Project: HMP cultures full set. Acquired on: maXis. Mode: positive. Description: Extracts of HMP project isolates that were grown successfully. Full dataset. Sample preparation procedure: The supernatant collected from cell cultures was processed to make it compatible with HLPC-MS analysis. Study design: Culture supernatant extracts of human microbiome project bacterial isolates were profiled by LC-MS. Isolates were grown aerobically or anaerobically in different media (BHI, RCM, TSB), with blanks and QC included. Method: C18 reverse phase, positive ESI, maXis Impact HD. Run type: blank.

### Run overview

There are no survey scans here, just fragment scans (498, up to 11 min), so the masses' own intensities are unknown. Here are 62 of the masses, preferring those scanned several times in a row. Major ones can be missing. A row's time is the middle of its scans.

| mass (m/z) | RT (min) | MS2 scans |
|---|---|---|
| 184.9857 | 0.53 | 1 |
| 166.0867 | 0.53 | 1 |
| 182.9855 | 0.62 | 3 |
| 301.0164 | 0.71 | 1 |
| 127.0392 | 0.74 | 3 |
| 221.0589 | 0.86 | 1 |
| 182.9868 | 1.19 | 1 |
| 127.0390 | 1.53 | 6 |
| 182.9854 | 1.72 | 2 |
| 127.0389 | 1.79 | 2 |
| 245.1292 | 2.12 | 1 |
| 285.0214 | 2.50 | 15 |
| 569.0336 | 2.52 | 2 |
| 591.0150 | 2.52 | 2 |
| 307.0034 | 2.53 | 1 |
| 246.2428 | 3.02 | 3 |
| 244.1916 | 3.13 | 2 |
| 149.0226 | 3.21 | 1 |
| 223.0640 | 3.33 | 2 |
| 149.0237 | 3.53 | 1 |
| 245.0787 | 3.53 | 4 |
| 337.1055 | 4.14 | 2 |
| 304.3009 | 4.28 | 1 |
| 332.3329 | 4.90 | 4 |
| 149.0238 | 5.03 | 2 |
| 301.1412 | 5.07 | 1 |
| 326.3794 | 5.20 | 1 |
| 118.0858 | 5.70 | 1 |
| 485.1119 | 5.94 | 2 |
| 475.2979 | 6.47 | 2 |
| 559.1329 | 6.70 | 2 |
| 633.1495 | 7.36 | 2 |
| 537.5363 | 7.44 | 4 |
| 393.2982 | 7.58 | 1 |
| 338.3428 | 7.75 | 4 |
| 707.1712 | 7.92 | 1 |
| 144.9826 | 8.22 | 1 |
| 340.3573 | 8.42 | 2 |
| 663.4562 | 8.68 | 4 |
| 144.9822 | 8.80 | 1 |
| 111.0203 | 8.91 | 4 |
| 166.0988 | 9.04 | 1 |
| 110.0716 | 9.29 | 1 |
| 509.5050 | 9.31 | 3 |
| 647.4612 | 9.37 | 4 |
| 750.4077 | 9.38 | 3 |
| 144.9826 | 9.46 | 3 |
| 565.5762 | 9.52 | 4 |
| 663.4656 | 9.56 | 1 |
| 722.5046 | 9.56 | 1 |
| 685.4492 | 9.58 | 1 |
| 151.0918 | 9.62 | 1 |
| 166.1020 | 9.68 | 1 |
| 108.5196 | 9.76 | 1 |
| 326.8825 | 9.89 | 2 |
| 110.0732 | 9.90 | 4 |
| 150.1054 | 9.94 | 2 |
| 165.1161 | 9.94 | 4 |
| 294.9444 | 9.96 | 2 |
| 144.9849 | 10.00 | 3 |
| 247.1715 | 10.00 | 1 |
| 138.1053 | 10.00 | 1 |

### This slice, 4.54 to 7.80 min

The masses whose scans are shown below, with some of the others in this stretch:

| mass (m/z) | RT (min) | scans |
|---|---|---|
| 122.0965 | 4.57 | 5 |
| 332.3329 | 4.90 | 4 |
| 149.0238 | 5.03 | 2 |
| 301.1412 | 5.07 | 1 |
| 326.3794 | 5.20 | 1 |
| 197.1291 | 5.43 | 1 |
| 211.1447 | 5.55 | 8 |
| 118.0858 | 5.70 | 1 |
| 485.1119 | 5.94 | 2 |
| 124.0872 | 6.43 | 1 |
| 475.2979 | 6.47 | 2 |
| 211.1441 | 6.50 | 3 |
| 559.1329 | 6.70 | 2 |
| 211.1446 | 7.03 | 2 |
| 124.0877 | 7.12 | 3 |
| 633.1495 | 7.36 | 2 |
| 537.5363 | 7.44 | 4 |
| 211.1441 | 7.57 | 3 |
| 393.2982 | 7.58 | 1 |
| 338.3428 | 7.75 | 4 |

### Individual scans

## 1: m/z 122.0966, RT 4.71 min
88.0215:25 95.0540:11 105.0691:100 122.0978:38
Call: Ion formula C8H12N+; adduct and structure open.
Peaks:
  m/z 105.0691 C8H9+ loss of NH3

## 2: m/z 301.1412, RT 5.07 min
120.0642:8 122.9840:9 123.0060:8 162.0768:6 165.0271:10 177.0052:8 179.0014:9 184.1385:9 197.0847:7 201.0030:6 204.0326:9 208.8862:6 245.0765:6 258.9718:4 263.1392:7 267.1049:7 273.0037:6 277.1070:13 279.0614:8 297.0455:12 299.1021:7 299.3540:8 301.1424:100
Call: Best ion formula, uncertain: C16H22NaO4+. A better scan would help confirm this.

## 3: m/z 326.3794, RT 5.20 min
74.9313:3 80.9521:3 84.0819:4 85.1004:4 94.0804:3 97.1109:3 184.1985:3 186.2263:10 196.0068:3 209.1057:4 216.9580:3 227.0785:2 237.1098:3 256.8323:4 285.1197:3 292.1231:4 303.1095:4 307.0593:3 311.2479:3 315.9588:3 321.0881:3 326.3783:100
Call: Best ion formula, uncertain: C22H48N+. A better scan would help confirm this.

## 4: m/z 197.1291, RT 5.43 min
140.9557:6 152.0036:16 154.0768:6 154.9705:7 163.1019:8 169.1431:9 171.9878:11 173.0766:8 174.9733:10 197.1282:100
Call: Best ion formula, uncertain: C10H17N2O2+. A better scan would help confirm this.

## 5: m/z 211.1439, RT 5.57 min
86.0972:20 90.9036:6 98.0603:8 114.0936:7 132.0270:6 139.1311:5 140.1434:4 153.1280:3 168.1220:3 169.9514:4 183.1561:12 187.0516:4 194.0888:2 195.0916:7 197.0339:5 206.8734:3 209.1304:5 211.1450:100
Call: Ion C11H19N2O2+, likely [M+H]+ of C11H18N2O2; structure open.

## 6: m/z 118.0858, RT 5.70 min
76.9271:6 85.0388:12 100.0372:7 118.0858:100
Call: Best ion formula, uncertain: C5H12NO2+.

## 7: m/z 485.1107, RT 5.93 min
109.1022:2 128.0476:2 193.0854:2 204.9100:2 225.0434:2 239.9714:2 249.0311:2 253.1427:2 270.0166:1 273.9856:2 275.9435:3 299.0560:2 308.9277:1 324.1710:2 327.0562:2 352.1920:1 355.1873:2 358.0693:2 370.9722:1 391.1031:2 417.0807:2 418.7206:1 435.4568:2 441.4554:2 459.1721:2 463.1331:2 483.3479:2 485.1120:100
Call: Best ion formula, uncertain: C23H21F3N2NaO3S+. This ion alone may not settle the call.

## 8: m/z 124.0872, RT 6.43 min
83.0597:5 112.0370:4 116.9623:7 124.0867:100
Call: Ion formula C6H10N3+; adduct and structure open. A better scan would help confirm this.

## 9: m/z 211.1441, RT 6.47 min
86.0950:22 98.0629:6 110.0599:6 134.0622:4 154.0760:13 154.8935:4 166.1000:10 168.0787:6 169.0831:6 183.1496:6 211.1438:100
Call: Ion C11H19N2O2+, likely [M+H]+ of C11H18N2O2; structure open.

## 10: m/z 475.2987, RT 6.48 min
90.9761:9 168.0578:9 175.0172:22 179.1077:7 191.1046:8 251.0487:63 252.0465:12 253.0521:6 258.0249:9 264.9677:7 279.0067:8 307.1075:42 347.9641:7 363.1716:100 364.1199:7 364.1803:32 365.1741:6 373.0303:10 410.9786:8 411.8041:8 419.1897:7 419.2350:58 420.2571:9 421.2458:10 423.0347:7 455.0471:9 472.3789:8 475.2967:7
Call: Ion C28H44O4P+, likely [M+H]+ of C28H43O4P; structure open. A better scan would help confirm this.
Possible structures for C28H43O4P [M+H]+ (probability):
  CC(C)(C)CC(C)(C)c1ccc(OP(=O)(O)Oc2ccc(C(C)(C)CC(C)(C)C)cc2)cc1 (0.13)
  bis(2,4-ditert-butylphenyl) hydrogen phosphate, CC(C)(C)c1ccc(OP(=O)(O)Oc2ccc(C(C)(C)C)cc2C(C)(C)C)c(C(C)(C)C)c1 (0.05)
  bis(4-octylphenyl) hydrogen phosphate, CCCCCCCCc1ccc(OP(=O)(O)Oc2ccc(CCCCCCCC)cc2)cc1 (0.03)
  none of these (0.79)
Peaks:
  m/z 475.2967 C28H44O4P+ precursor
  m/z 421.2458 C24H38O4P+ loss of C4H6
  m/z 419.2350 C24H36O4P+ loss of C4H8
  m/z 364.1803 C20H29O4P+•
  m/z 363.1716 C20H28O4P+ loss of C8H16
  m/z 307.1075 C16H20O4P+ loss of C12H24

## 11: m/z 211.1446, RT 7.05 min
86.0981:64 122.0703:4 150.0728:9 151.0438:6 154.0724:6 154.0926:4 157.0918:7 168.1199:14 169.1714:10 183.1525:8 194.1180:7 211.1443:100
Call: Best ion formula, uncertain: C11H19N2O2+.

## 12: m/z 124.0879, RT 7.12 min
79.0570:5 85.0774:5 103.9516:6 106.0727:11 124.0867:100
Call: Best ion formula, uncertain: C6H10N3+. A better scan would help confirm this.

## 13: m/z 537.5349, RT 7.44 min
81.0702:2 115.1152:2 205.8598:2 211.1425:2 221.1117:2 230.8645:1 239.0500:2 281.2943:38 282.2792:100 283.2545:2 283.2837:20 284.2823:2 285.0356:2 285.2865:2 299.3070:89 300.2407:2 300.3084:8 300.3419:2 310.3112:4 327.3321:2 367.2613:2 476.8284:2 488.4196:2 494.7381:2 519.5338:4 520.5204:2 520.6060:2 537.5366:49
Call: [M+H]+ of C34H68N2O2; a weak lead is N-[2-(hexadecanoylamino)ethyl]hexadecanamide, CCCCCCCCCCCCCCCC(=O)NCCNC(=O)CCCCCCCCCCCCCCC or something close to it. Class: Fatty Acyls.
Peaks:
  m/z 537.5366 C34H69N2O2+ precursor
  m/z 299.3070 C18H39N2O+
  m/z 282.2792 C18H36NO+
  m/z 281.2943 C18H37N2+

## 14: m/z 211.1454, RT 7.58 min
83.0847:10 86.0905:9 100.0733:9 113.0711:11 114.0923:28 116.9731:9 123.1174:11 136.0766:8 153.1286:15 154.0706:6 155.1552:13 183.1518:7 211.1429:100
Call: Ion formula C11H19N2O2+; adduct and structure open. A better scan would help confirm this.

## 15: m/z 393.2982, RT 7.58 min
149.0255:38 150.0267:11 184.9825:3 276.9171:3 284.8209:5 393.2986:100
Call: Best ion formula, uncertain: C22H42NaO4+. A better scan would help confirm this.

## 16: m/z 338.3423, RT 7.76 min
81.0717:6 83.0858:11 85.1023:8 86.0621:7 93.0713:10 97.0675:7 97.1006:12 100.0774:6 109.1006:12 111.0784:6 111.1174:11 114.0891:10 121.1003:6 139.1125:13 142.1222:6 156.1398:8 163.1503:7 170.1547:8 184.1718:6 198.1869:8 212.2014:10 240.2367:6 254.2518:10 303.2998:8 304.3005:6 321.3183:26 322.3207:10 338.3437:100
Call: Ion formula C22H44NO+; adduct and structure open. A better scan would help confirm this.

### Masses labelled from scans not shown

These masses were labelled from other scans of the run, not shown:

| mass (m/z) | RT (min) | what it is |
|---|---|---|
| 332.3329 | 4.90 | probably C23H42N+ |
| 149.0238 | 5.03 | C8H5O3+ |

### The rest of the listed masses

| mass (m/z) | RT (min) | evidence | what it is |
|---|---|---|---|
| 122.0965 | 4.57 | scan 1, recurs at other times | C8H12N+ (perhaps background, or a peak's tail) |
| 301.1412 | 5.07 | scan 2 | tentatively C16H22NaO4+ |
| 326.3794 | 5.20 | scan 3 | tentatively C22H48N+ |
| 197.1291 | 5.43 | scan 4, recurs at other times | tentatively C10H17N2O2+ (perhaps background, or a peak's tail) |
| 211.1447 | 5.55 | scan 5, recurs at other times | probably C11H18N2O2 [M+H]+ (perhaps background, or a peak's tail) |
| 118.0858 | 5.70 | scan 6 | tentatively C5H12NO2+ |
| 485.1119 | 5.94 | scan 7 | tentatively C23H21F3N2NaO3S+ |
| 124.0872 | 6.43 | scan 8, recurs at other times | probably C6H10N3+ (perhaps background, or a peak's tail) |
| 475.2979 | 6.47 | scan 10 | probably C28H43O4P [M+H]+ |
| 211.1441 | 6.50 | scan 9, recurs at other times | probably C11H18N2O2 [M+H]+ (perhaps background, or a peak's tail) |
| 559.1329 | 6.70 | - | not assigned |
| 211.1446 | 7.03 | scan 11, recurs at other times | tentatively C11H19N2O2+ (perhaps background, or a peak's tail) |
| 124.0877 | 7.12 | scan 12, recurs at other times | tentatively C6H10N3+ (perhaps background, or a peak's tail) |
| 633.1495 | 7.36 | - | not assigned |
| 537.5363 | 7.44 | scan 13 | tentatively N-[2-(hexadecanoylamino)ethyl]hexadecanamide or an isomer, C34H68N2O2 [M+H]+, usually a lab contaminant |
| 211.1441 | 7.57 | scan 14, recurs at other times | probably C11H19N2O2+ (perhaps background, or a peak's tail) |
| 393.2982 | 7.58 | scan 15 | tentatively C22H42NaO4+ |
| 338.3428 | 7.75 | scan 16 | probably C22H44NO+ |